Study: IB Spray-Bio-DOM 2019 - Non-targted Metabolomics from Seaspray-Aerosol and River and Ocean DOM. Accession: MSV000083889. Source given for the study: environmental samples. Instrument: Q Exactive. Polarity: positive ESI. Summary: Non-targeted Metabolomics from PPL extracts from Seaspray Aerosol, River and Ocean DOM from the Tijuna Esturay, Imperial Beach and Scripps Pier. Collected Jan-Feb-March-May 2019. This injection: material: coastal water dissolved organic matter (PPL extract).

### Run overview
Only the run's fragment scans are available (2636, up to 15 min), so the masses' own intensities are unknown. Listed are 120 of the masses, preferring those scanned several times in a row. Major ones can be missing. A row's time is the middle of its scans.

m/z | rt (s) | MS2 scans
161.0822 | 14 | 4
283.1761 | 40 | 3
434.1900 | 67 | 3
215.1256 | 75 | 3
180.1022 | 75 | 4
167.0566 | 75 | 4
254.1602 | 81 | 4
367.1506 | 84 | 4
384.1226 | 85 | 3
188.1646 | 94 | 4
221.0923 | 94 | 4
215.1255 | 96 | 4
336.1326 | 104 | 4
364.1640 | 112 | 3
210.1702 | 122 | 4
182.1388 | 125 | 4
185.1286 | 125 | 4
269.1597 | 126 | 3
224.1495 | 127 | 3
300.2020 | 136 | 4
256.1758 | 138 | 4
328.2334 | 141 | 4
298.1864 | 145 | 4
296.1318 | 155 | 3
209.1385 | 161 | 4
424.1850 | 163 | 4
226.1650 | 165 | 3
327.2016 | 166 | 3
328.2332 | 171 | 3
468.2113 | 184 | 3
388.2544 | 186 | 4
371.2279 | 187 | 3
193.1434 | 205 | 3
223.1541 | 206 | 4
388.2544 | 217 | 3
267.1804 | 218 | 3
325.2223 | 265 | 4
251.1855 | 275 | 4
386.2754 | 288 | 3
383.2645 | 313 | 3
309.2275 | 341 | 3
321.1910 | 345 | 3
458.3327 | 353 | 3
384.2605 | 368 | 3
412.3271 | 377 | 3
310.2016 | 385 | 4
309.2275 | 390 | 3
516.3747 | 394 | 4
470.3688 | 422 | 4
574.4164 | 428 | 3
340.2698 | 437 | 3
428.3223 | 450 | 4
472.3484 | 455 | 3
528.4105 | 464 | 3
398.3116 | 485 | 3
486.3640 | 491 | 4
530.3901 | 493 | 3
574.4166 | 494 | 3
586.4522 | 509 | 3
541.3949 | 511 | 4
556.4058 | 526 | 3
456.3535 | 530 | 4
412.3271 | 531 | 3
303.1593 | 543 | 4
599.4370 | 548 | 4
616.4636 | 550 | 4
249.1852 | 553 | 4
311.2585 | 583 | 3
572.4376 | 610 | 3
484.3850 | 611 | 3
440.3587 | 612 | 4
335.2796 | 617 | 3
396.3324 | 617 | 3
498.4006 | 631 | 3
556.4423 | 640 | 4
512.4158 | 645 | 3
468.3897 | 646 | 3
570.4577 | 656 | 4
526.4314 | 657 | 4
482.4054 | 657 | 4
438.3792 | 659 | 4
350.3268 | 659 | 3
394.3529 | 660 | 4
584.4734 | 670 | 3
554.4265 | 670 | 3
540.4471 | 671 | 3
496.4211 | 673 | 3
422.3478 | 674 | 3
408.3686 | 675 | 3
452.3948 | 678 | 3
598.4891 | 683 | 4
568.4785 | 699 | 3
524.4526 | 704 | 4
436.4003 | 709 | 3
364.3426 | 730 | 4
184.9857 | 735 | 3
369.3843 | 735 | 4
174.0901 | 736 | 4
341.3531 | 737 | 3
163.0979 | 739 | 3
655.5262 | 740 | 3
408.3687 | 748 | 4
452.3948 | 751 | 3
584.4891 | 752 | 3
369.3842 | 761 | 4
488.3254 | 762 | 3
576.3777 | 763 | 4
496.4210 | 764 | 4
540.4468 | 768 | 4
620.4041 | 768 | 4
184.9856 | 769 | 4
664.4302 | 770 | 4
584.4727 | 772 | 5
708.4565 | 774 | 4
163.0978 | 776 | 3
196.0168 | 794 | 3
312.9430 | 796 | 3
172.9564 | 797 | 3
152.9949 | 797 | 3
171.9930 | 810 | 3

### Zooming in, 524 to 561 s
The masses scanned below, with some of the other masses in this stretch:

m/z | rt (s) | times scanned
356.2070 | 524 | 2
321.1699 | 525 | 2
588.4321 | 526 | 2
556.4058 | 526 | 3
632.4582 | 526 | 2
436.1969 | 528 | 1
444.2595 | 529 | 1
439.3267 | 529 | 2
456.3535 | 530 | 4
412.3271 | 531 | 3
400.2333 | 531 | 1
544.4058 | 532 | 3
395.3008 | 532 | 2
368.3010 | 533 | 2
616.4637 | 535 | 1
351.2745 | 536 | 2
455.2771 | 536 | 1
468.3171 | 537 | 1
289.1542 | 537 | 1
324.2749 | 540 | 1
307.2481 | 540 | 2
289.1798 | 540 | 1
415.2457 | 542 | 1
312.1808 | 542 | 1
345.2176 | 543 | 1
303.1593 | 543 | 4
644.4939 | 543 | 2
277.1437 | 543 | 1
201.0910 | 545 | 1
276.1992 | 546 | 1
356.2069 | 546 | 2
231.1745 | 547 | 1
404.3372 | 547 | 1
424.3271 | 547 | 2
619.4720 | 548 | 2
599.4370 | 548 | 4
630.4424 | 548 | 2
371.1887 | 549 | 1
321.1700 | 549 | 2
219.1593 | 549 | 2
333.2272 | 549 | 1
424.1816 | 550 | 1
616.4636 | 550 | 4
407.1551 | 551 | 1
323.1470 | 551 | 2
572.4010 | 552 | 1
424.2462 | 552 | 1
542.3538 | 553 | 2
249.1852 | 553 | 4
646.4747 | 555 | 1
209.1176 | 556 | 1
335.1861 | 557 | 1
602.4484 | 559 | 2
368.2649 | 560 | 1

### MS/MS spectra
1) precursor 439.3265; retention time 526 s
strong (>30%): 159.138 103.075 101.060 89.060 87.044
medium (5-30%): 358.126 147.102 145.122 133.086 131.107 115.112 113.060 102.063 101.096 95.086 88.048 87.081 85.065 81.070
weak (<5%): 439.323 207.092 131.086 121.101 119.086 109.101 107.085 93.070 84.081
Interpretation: C22H47O8+; most likely C22H46O8 as [M+H]+. No structure assigned. Class: Organooxygen compounds.
Peak assignments: m/z 81.070 C6H9+ | m/z 85.065 C5H9O+ | m/z 87.044 C4H7O2+ | m/z 87.081 C5H11O+ | m/z 89.060 C4H9O2+ | m/z 93.070 C7H9+ | m/z 95.086 C7H11+ | m/z 101.060 C5H9O2+ | m/z 101.096 C6H13O+ | m/z 103.075 C5H11O2+ | m/z 107.085 C8H11+ | m/z 109.101 C8H13+ | m/z 113.060 C6H9O2+ | m/z 115.112 C7H15O+ | m/z 121.101 C9H13+ | m/z 131.107 C7H15O2+ | m/z 145.122 C8H17O2+ | m/z 147.102 C7H15O3+ | m/z 159.138 C9H19O2+ | m/z 439.323 C22H47O8+ (precursor)
Ranked candidates for C22H46O8 [M+H]+: CCCCOCCOCCOCCOCCOCCOCCOCCOCCCC (10%) | none of these (90%)

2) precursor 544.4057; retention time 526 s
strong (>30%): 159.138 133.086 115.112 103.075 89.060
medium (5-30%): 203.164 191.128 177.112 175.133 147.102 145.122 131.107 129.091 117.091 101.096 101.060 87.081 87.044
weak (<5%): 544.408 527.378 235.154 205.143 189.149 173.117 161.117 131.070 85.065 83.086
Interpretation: C26H58NO10+; most likely C26H54O10 as [M+NH4]+. No structure assigned. Class: Organooxygen compounds.
Peak assignments: m/z 87.044 C4H7O2+ | m/z 87.081 C5H11O+ | m/z 89.060 C4H9O2+ | m/z 101.060 C5H9O2+ | m/z 101.096 C6H13O+ | m/z 103.075 C5H11O2+ | m/z 115.112 C7H15O+ | m/z 117.091 C6H13O2+ | m/z 129.091 C7H13O2+ | m/z 131.107 C7H15O2+ | m/z 145.122 C8H17O2+ | m/z 147.102 C7H15O3+ | m/z 159.138 C9H19O2+ | m/z 161.117 C8H17O3+ | m/z 175.133 C9H19O3+ | m/z 177.112 C8H17O4+ | m/z 191.128 C9H19O4+ | m/z 203.164 C11H23O3+ | m/z 235.154 C11H23O5+ | m/z 544.408 C26H58NO10+ (precursor)

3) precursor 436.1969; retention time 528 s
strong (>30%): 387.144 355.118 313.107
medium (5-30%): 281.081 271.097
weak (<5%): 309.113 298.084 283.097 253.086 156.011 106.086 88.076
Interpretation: C22H30NO8+; most likely C22H26O8 as [M+NH4]+. No structure assigned.
Peak assignments: m/z 271.097 C16H15O4+ | m/z 355.118 C20H19O6+ | m/z 387.144 C21H23O7+

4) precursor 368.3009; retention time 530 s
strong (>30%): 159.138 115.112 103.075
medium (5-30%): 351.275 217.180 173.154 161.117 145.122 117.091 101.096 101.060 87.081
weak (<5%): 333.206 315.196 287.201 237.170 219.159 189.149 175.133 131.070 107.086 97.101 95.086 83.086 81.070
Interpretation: C18H42NO6+; most likely C18H38O6 as [M+NH4]+. No structure assigned. Class: Organooxygen compounds.
Peak assignments: m/z 87.081 C5H11O+ | m/z 101.060 C5H9O2+ | m/z 101.096 C6H13O+ | m/z 103.075 C5H11O2+ | m/z 115.112 C7H15O+ | m/z 117.091 C6H13O2+ | m/z 145.122 C8H17O2+ | m/z 159.138 C9H19O2+ | m/z 161.117 C8H17O3+ | m/z 173.154 C10H21O2+ | m/z 351.275 C18H39O6+ (loss of NH3)

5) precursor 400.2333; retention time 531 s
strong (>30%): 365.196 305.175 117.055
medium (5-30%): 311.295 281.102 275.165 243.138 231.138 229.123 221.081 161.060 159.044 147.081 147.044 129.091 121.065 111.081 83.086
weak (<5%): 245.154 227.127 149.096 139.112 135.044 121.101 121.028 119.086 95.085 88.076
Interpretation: C20H34NO7+; most likely C20H30O7 as [M+NH4]+. No structure assigned.
Peak assignments: m/z 83.086 C6H11+ | m/z 111.081 C7H11O+ | m/z 117.055 C5H9O3+ | m/z 121.028 C7H5O2+ | m/z 121.065 C8H9O+ | m/z 129.091 C7H13O2+ | m/z 135.044 C8H7O2+ | m/z 139.112 C9H15O+ | m/z 147.044 C9H7O2+ | m/z 147.081 C10H11O+ | m/z 149.096 C10H13O+ | m/z 159.044 C10H7O2+ | m/z 161.060 C10H9O2+ | m/z 275.165 C17H23O3+ | m/z 305.175 C18H25O4+ | m/z 365.196 C20H29O6+ (loss of H2O + NH3)

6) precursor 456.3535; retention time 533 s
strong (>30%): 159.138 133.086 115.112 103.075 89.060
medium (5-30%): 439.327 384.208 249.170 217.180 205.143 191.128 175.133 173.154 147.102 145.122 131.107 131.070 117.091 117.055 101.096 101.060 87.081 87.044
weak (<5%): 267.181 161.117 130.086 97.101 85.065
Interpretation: Elutes with scan 1, and together they fit one molecule, C22H46O8, as [M+H]+ there and [M+NH4]+ here. So this ion is probably C22H50NO8+.
Peak assignments: m/z 87.044 C4H7O2+ | m/z 87.081 C5H11O+ | m/z 89.060 C4H9O2+ | m/z 97.101 C7H13+ | m/z 101.060 C5H9O2+ | m/z 101.096 C6H13O+ | m/z 103.075 C5H11O2+ | m/z 115.112 C7H15O+ | m/z 117.055 C5H9O3+ | m/z 117.091 C6H13O2+ | m/z 131.070 C6H11O3+ | m/z 131.107 C7H15O2+ | m/z 145.122 C8H17O2+ | m/z 147.102 C7H15O3+ | m/z 159.138 C9H19O2+ | m/z 173.154 C10H21O2+ | m/z 175.133 C9H19O3+ | m/z 191.128 C9H19O4+ | m/z 205.143 C10H21O4+ | m/z 217.180 C12H25O3+ | m/z 249.170 C12H25O5+ | m/z 267.181 C12H27O6+ | m/z 439.327 C22H47O8+ (loss of NH3)

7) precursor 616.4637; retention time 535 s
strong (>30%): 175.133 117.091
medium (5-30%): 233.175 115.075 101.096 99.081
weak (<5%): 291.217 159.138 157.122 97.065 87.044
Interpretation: PPG (10), CC(O)COC(C)COC(C)COC(C)COC(C)COC(C)COC(C)COC(C)COC(C)COC(C)CO or a close isomer (C30H62O11, [M+NH4]+). Class: Organooxygen compounds.
Peak assignments: m/z 99.081 C6H11O+ | m/z 101.096 C6H13O+ | m/z 115.075 C6H11O2+ | m/z 117.091 C6H13O2+ | m/z 175.133 C9H19O3+ | m/z 233.175 C12H25O4+
Ranked candidates for C30H62O11 [M+NH4]+: PPG (10), CC(O)COC(C)COC(C)COC(C)COC(C)COC(C)COC(C)COC(C)COC(C)COC(C)CO (48%) | CC(O)COC(C)COC(C)COC(C)COC(C)COCC(C)OCC(C)OCC(C)OCC(C)OCC(C)O (10%) | none of these (42%)

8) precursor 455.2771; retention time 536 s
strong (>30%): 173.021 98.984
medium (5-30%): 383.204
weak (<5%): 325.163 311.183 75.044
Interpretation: A weak lead: LPG O-15:1, C21H43O8P, [M+H]+.
Peak assignments: m/z 98.984 H4O4P+ | m/z 173.021 C3H10O6P+

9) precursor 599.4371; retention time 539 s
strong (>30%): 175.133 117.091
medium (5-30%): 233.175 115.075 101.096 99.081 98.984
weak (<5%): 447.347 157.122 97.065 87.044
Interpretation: Tentatively PPG (10), CC(O)COC(C)COC(C)COC(C)COC(C)COC(C)COC(C)COC(C)COC(C)COC(C)CO (C30H62O11, [M+H]+). Class: Organooxygen compounds.
Peak assignments: m/z 99.081 C6H11O+ | m/z 101.096 C6H13O+ | m/z 115.075 C6H11O2+ | m/z 117.091 C6H13O2+ | m/z 175.133 C9H19O3+ | m/z 233.175 C12H25O4+
Ranked candidates for C30H62O11 [M+H]+: PPG (10), CC(O)COC(C)COC(C)COC(C)COC(C)COC(C)COC(C)COC(C)COC(C)COC(C)CO (51%) | CC(O)COC(C)COC(C)COC(C)COC(C)COCC(C)OCC(C)OCC(C)OCC(C)OCC(C)O (9%) | none of these (40%)

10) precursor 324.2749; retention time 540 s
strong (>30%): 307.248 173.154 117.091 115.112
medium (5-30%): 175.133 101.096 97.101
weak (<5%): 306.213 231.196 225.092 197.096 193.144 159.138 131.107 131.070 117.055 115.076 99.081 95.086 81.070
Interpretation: C16H38NO5+; most likely C16H34O5 as [M+NH4]+. No structure assigned. Class: Organooxygen compounds.
Peak assignments: m/z 97.101 C7H13+ | m/z 101.096 C6H13O+ | m/z 115.112 C7H15O+ | m/z 117.091 C6H13O2+ | m/z 131.070 C6H11O3+ | m/z 173.154 C10H21O2+ | m/z 175.133 C9H19O3+ | m/z 231.196 C13H27O3+ | m/z 307.248 C16H35O5+ (loss of NH3)
Ranked candidates for C16H34O5 [M+NH4]+: CCCCOCC(C)OCC(C)OCC(C)OCC(C)O (45%) | 3-[3-[3-(3-butoxypropoxy)propoxy]propoxy]propan-1-ol, CCCCOCCCOCCCOCCCOCCCO (16%) | 2-[2-[2-(2-butoxypropoxy)propoxy]propoxy]propan-1-ol, CCCCOC(C)COC(C)COC(C)COC(C)CO (4%) | none of these (35%)

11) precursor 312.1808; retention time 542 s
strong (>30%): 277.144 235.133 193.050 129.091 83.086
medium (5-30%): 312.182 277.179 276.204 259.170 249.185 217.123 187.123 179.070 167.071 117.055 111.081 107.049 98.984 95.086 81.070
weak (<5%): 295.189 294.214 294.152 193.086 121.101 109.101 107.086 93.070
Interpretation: C16H26NO5+; most likely C16H22O5 as [M+NH4]+. No structure assigned.
Peak assignments: m/z 81.070 C6H9+ | m/z 83.086 C6H11+ | m/z 93.070 C7H9+ | m/z 95.086 C7H11+ | m/z 107.049 C7H7O+ | m/z 107.086 C8H11+ | m/z 109.101 C8H13+ | m/z 111.081 C7H11O+ | m/z 117.055 C5H9O3+ | m/z 121.101 C9H13+ | m/z 129.091 C7H13O2+ | m/z 167.071 C9H11O3+ | m/z 179.070 C10H11O3+ | m/z 193.086 C11H13O3+ | m/z 217.123 C14H17O2+ | m/z 235.133 C14H19O3+ (loss of C2H7NO2) | m/z 277.144 C16H21O4+ (loss of H2O + NH3) | m/z 312.182 C16H26NO5+ (precursor)

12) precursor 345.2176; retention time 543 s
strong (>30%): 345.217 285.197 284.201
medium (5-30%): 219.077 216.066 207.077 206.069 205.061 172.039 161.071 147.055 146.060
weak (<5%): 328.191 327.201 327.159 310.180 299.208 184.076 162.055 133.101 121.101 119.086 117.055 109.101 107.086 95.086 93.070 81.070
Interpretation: C20H29N2O3+; most likely C20H28N2O3 as [M+H]+. No structure assigned.
Peak assignments: m/z 81.070 C6H9+ | m/z 95.086 C7H11+ | m/z 146.060 C9H8NO+ | m/z 147.055 C8H7N2O+ | m/z 161.071 C9H9N2O+ | m/z 162.055 C9H8NO2+ | m/z 172.039 C10H6NO2+ | m/z 205.061 C10H9N2O3+ | m/z 206.069 C10H10N2O3+• | m/z 207.077 C10H11N2O3+ | m/z 216.066 C12H10NO3+ | m/z 219.077 C11H11N2O3+ | m/z 284.201 C19H26NO+ (loss of CH3NO2) | m/z 285.197 C18H25N2O+ (loss of C2H4O2) | m/z 345.217 C20H29N2O3+ (precursor)

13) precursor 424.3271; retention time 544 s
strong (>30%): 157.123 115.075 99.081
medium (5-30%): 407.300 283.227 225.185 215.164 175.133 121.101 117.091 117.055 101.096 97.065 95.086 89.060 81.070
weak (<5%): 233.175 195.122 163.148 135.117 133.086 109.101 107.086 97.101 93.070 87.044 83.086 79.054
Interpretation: C21H46NO7+; most likely C21H42O7 as [M+NH4]+. No structure assigned. Class: Organooxygen compounds.
Peak assignments: m/z 81.070 C6H9+ | m/z 83.086 C6H11+ | m/z 89.060 C4H9O2+ | m/z 95.086 C7H11+ | m/z 97.065 C6H9O+ | m/z 99.081 C6H11O+ | m/z 101.096 C6H13O+ | m/z 109.101 C8H13+ | m/z 115.075 C6H11O2+ | m/z 117.055 C5H9O3+ | m/z 117.091 C6H13O2+ | m/z 121.101 C9H13+ | m/z 157.123 C9H17O2+ | m/z 175.133 C9H19O3+ | m/z 195.122 C8H19O5+ | m/z 215.164 C12H23O3+ | m/z 225.185 C14H25O2+ | m/z 407.300 C21H43O7+ (loss of NH3)
Ranked candidates for C21H42O7 [M+NH4]+: C=CCOCC(C)OCC(C)OCC(C)OCC(C)OCC(C)OCC(C)O (33%) | C=CCOCCCOCCCOCCCOCCCOCCCOCCCO (in silico) (4%) | none of these (63%)

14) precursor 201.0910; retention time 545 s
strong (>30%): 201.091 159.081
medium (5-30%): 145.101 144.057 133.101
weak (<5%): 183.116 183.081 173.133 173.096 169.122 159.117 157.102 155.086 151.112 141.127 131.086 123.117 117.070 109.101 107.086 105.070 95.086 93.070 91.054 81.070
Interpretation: Ion formula C13H13O2+; adduct and structure open. Class: Naphthalenes.
Peak assignments: m/z 81.070 C6H9+ | m/z 105.070 C8H9+ (loss of C5H4O2) | m/z 131.086 C10H11+ (loss of C3H2O2) | m/z 144.057 C10H8O+• | m/z 145.101 C11H13+ (loss of C2O2) | m/z 159.081 C11H11O+ (loss of C2H2O) | m/z 201.091 C13H13O2+ (precursor)

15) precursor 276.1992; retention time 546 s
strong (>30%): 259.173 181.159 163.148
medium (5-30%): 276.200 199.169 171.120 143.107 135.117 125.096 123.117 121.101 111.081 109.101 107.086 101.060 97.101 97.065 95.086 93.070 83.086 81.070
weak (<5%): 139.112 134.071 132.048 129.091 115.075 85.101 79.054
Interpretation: Formula C14H29NO2S ([M+H]+), rings plus double bonds: 1. No structure assigned.
Peak assignments: m/z 81.070 C6H9+ | m/z 83.086 C6H11+ | m/z 93.070 C7H9+ | m/z 95.086 C7H11+ | m/z 97.065 C6H9O+ | m/z 97.101 C7H13+ | m/z 101.060 C5H9O2+ | m/z 107.086 C8H11+ | m/z 109.101 C8H13+ | m/z 111.081 C7H11O+ | m/z 115.075 C6H11O2+ | m/z 121.101 C9H13+ | m/z 123.117 C9H15+ | m/z 125.096 C8H13O+ | m/z 135.117 C10H15+ | m/z 139.112 C9H15O+ | m/z 143.107 C8H15O2+ | m/z 163.148 C12H19+ | m/z 171.120 C10H19S+ | m/z 181.159 C12H21O+ | m/z 199.169 C12H23O2+ (loss of C2H7NS) | m/z 259.173 C14H27O2S+ (loss of NH3) | m/z 276.200 C14H30NO2S+ (precursor)

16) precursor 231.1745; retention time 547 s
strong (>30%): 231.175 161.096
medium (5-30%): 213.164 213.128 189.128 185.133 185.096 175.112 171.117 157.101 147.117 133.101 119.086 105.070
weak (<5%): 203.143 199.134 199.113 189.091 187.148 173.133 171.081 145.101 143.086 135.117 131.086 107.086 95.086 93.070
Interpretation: Ion formula C16H23O+; adduct and structure open.
Peak assignments: m/z 93.070 C7H9+ | m/z 95.086 C7H11+ | m/z 105.070 C8H9+ | m/z 107.086 C8H11+ | m/z 119.086 C9H11+ | m/z 131.086 C10H11+ | m/z 135.117 C10H15+ (loss of C6H8O) | m/z 143.086 C11H11+ (loss of C5H12O) | m/z 145.101 C11H13+ (loss of C5H10O) | m/z 147.117 C11H15+ (loss of C5H8O) | m/z 157.101 C12H13+ (loss of C4H10O) | m/z 161.096 C11H13O+ (loss of C5H10) | m/z 171.117 C13H15+ (loss of C3H8O) | m/z 173.133 C13H17+ (loss of C3H6O) | m/z 175.112 C12H15O+ (loss of C4H8) | m/z 185.133 C14H17+ (loss of C2H6O) | m/z 187.148 C14H19+ (loss of C2H4O) | m/z 189.128 C13H17O+ (loss of C3H6) | m/z 203.143 C14H19O+ (loss of C2H4) | m/z 213.164 C16H21+ (loss of H2O) | m/z 231.175 C16H23O+ (precursor)

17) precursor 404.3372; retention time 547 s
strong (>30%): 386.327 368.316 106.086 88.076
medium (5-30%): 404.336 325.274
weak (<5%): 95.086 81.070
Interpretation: Level 3: related to the [M+H]+ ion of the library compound, CC(CCC(=O)N(CCO)CCO)C1CCC2C3CCC4CC(O)CCC4(C)C3CC(O)C12C, with -C6H4 (-76.0313 Da). Ion C22H46NO5+, neutral C22H45NO5. Treat the relationship as a lead only.
Peak assignments: m/z 81.070 C6H9+ | m/z 88.076 C4H10NO+ | m/z 95.086 C7H11+ | m/z 106.086 C4H12NO2+ | m/z 368.316 C22H42NO3+ (loss of 2 H2O) | m/z 386.327 C22H44NO4+ (loss of H2O) | m/z 404.336 C22H46NO5+ (precursor)

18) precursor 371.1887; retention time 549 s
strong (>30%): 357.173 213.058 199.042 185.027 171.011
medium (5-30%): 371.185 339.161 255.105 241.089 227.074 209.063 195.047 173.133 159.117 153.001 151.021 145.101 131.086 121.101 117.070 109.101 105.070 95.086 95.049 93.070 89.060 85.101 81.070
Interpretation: C19H31O5S+; most likely C19H30O5S as [M+H]+. No structure assigned. Class: Benzene and substituted derivatives.
Peak assignments: m/z 81.070 C6H9+ | m/z 85.101 C6H13+ | m/z 93.070 C7H9+ | m/z 95.049 C6H7O+ | m/z 95.086 C7H11+ | m/z 105.070 C8H9+ | m/z 109.101 C8H13+ | m/z 117.070 C9H9+ | m/z 121.101 C9H13+ | m/z 131.086 C10H11+ | m/z 145.101 C11H13+ | m/z 151.021 C8H7OS+ | m/z 153.001 C7H5O2S+ | m/z 159.117 C12H15+ | m/z 171.011 C7H7O3S+ | m/z 173.133 C13H17+ | m/z 185.027 C8H9O3S+ | m/z 195.047 C10H11O2S+ | m/z 199.042 C9H11O3S+ | m/z 209.063 C11H13O2S+ | m/z 213.058 C10H13O3S+ | m/z 227.074 C11H15O3S+ | m/z 241.089 C12H17O3S+ | m/z 255.105 C13H19O3S+ | m/z 357.173 C18H29O5S+ (loss of CH2) | m/z 371.185 C19H31O5S+ (precursor)

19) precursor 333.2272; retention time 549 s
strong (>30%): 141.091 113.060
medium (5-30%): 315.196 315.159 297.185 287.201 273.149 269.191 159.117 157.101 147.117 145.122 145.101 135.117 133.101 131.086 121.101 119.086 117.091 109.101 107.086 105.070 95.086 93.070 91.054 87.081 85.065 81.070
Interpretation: Best ion formula, uncertain: C17H33O6+.
Peak assignments: m/z 81.070 C6H9+ | m/z 85.065 C5H9O+ | m/z 87.081 C5H11O+ | m/z 91.054 C7H7+ | m/z 93.070 C7H9+ | m/z 95.086 C7H11+ | m/z 105.070 C8H9+ | m/z 107.086 C8H11+ | m/z 109.101 C8H13+ | m/z 113.060 C6H9O2+ | m/z 117.091 C6H13O2+ | m/z 119.086 C9H11+ | m/z 121.101 C9H13+ | m/z 131.086 C10H11+ | m/z 135.117 C10H15+ | m/z 141.091 C8H13O2+ | m/z 145.101 C11H13+ | m/z 145.122 C8H17O2+ | m/z 147.117 C11H15+ | m/z 157.101 C12H13+ | m/z 159.117 C12H15+

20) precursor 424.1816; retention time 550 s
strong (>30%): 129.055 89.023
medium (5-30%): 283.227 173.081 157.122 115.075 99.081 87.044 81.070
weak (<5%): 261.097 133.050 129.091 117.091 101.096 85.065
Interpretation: C17H30NO11+; most likely C17H26O11 as [M+NH4]+. No structure assigned. Class: Carboxylic acids and derivatives.
Peak assignments: m/z 81.070 C6H9+ | m/z 85.065 C5H9O+ | m/z 87.044 C4H7O2+ | m/z 89.023 C3H5O3+ | m/z 99.081 C6H11O+ | m/z 115.075 C6H11O2+ | m/z 129.055 C6H9O3+ | m/z 133.050 C5H9O4+ | m/z 157.122 C9H17O2+ | m/z 173.081 C8H13O4+
Ranked candidates for C17H26O11 [M+NH4]+: C=CCOC(=O)OCCOCCOC(=O)OCCOCCOC(=O)OCC=C (in silico) (14%) | none of these (86%)

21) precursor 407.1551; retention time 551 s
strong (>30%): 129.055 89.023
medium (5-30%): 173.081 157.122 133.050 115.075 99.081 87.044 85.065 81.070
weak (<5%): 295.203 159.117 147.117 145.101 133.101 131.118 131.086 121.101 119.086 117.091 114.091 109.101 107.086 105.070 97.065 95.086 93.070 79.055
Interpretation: Appears at about the same time as scan 20, and the two masses fit one molecule, C17H26O11, as [M+NH4]+ there and [M+H]+ here. The ion is then C17H27O11+.
Peak assignments: m/z 81.070 C6H9+ | m/z 85.065 C5H9O+ | m/z 87.044 C4H7O2+ | m/z 89.023 C3H5O3+ | m/z 95.086 C7H11+ | m/z 99.081 C6H11O+ | m/z 107.086 C8H11+ | m/z 115.075 C6H11O2+ | m/z 117.091 C6H13O2+ | m/z 121.101 C9H13+ | m/z 129.055 C6H9O3+ | m/z 133.050 C5H9O4+ | m/z 157.122 C9H17O2+ | m/z 173.081 C8H13O4+
Ranked candidates for C17H26O11 [M+H]+: C=CCOC(=O)OCCOCCOC(=O)OCCOCCOC(=O)OCC=C (in silico) (12%) | none of these (88%)

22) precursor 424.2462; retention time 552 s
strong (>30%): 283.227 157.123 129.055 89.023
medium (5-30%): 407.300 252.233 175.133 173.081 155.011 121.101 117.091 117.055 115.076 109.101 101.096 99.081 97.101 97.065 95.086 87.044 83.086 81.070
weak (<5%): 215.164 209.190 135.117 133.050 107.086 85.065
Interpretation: Lipid: LPE 14:1 (C19H38NO7P, [M+H]+).
Peak assignments: m/z 81.070 C6H9+ | m/z 83.086 C6H11+ | m/z 85.065 C5H9O+ | m/z 87.044 C4H7O2+ | m/z 89.023 C3H5O3+ | m/z 95.086 C7H11+ | m/z 97.065 C6H9O+ | m/z 97.101 C7H13+ | m/z 99.081 C6H11O+ | m/z 101.096 C6H13O+ | m/z 107.086 C8H11+ | m/z 109.101 C8H13+ | m/z 115.076 C6H11O2+ | m/z 117.055 C5H9O3+ | m/z 117.091 C6H13O2+ | m/z 121.101 C9H13+ | m/z 129.055 C6H9O3+ | m/z 135.117 C10H15+ | m/z 155.011 C3H8O5P+ | m/z 157.123 C9H17O2+ | m/z 173.081 C8H13O4+ | m/z 175.133 C9H19O3+ | m/z 209.190 C14H25O+ | m/z 252.233 C16H30NO+ | m/z 283.227 C17H31O3+

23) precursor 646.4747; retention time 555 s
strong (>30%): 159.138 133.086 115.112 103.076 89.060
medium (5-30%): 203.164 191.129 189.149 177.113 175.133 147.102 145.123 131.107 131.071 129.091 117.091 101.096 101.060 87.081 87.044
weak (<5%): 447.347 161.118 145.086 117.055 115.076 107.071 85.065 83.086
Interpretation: C31H68NO12+; most likely C31H64O12 as [M+NH4]+. No structure assigned.
Peak assignments: m/z 83.086 C6H11+ | m/z 85.065 C5H9O+ | m/z 87.044 C4H7O2+ | m/z 87.081 C5H11O+ | m/z 89.060 C4H9O2+ | m/z 101.060 C5H9O2+ | m/z 101.096 C6H13O+ | m/z 103.076 C5H11O2+ | m/z 115.112 C7H15O+ | m/z 117.091 C6H13O2+ | m/z 129.091 C7H13O2+ | m/z 131.071 C6H11O3+ | m/z 131.107 C7H15O2+ | m/z 145.123 C8H17O2+ | m/z 147.102 C7H15O3+ | m/z 159.138 C9H19O2+ | m/z 175.133 C9H19O3+ | m/z 177.113 C8H17O4+ | m/z 189.149 C10H21O3+ | m/z 191.129 C9H19O4+ | m/z 203.164 C11H23O3+

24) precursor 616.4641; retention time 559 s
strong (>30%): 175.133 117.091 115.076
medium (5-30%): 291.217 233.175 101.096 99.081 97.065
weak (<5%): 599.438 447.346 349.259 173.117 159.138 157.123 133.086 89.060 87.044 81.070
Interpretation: This mass peaks at the same time as that of scan 9, and the two masses fit one molecule, C30H62O11, as [M+H]+ there and [M+NH4]+ here. PPG (10), CC(O)COC(C)COC(C)COC(C)COC(C)COC(C)COC(C)COC(C)COC(C)COC(C)CO or a close isomer (C30H62O11, [M+NH4]+). Class: Organooxygen compounds.
Peak assignments: m/z 89.060 C4H9O2+ | m/z 97.065 C6H9O+ | m/z 99.081 C6H11O+ | m/z 101.096 C6H13O+ | m/z 115.076 C6H11O2+ | m/z 117.091 C6H13O2+ | m/z 157.123 C9H17O2+ | m/z 175.133 C9H19O3+ | m/z 233.175 C12H25O4+ | m/z 291.217 C15H31O5+
Ranked candidates for C30H62O11 [M+NH4]+: PPG (10), CC(O)COC(C)COC(C)COC(C)COC(C)COC(C)COC(C)COC(C)COC(C)COC(C)CO (48%) | CC(O)COC(C)COC(C)COC(C)COC(C)COCC(C)OCC(C)OCC(C)OCC(C)OCC(C)O (10%) | none of these (42%)

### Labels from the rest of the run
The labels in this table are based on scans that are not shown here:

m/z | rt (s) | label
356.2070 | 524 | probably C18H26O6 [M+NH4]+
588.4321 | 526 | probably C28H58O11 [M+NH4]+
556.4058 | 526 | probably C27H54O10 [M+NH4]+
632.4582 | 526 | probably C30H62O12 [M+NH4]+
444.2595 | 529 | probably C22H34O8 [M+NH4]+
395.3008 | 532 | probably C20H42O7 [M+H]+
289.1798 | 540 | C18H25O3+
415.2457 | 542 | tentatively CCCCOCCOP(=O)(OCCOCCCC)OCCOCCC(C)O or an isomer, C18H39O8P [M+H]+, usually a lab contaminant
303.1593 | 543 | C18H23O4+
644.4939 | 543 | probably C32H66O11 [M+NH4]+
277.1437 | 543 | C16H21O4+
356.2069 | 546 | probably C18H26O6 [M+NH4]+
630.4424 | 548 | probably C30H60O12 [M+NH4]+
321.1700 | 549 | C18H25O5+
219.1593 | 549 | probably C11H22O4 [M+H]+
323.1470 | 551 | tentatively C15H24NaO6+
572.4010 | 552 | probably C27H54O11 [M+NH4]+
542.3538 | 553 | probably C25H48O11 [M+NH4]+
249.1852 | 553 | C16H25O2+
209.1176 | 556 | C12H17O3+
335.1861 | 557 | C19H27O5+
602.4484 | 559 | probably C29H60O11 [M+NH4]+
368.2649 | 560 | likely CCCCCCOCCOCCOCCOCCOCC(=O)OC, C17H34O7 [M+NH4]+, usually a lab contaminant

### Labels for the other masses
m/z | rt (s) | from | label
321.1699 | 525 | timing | probably [M+H-H2O]+ of the molecule that gives 356.2070 (C18H26O6)
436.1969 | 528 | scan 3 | probably C22H26O8 [M+NH4]+
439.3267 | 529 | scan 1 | probably C22H46O8 [M+H]+
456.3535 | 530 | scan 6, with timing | probably [M+NH4]+ of the molecule that gives 439.3267 (C22H46O8)
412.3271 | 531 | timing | probably [M+NH4]+ of the molecule that gives 395.3008 (C20H42O7)
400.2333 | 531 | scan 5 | probably C20H30O7 [M+NH4]+
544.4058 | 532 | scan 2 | probably C26H54O10 [M+NH4]+
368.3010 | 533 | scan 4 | probably C18H38O6 [M+NH4]+
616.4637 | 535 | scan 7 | PPG (10) or an isomer, C30H62O11 [M+NH4]+, usually a lab contaminant
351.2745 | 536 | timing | probably [M+H]+ of the molecule that gives 368.3010 (C18H38O6)
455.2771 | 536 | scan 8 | tentatively LPG O-15:1, C21H43O8P [M+H]+
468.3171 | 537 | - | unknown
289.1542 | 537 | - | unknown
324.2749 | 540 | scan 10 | probably C16H34O5 [M+NH4]+
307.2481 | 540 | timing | probably [M+H]+ of the molecule that gives 324.2749 (C16H34O5)
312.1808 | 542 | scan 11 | probably C16H22O5 [M+NH4]+
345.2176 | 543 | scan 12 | probably C20H28N2O3 [M+H]+
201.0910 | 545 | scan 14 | C13H13O2+
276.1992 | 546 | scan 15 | probably C14H29NO2S [M+H]+
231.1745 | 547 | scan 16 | C16H23O+
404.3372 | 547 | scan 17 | probably C22H45NO5 [M+H]+
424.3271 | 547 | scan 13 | probably C21H42O7 [M+NH4]+
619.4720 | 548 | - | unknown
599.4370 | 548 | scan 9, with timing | probably [M+H]+ of the molecule that gives 616.4636 (PPG (10) or an isomer), usually a lab contaminant
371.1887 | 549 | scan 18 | probably C19H30O5S [M+H]+
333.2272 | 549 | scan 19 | tentatively C17H33O6+
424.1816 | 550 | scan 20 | probably C17H26O11 [M+NH4]+
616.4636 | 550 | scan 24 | PPG (10) or an isomer, C30H62O11 [M+NH4]+, usually a lab contaminant
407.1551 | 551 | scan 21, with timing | probably [M+H]+ of the molecule that gives 424.1816 (C17H26O11)
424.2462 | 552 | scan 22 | LPE 14:1, C19H38NO7P [M+H]+
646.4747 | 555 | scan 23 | probably C31H64O12 [M+NH4]+

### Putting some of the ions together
- At 524 s, 2 masses probably come from one molecule, C18H26O6: 356.2070 [M+NH4]+ and 321.1699 [M+H-H2O]+.
- At 529 s, 2 masses probably come from one molecule, C22H46O8: 439.3267 [M+H]+ and 456.3535 [M+NH4]+.
- At 532 s, 2 masses probably come from one molecule, C20H42O7: 395.3008 [M+H]+ and 412.3271 [M+NH4]+.
- At 533 s, 2 masses probably come from one molecule, C18H38O6: 368.3010 [M+NH4]+ and 351.2745 [M+H]+.
- At 540 s, 2 masses probably come from one molecule, C16H34O5: 324.2749 [M+NH4]+ and 307.2481 [M+H]+.
- At 550 s, 2 masses probably come from one molecule, C17H26O11: 424.1816 [M+NH4]+ and 407.1551 [M+H]+.
- At 550 s, 2 masses probably come from one molecule, PPG (10) or an isomer (C30H62O11), usually a lab contaminant: 616.4636 [M+NH4]+ and 599.4370 [M+H]+.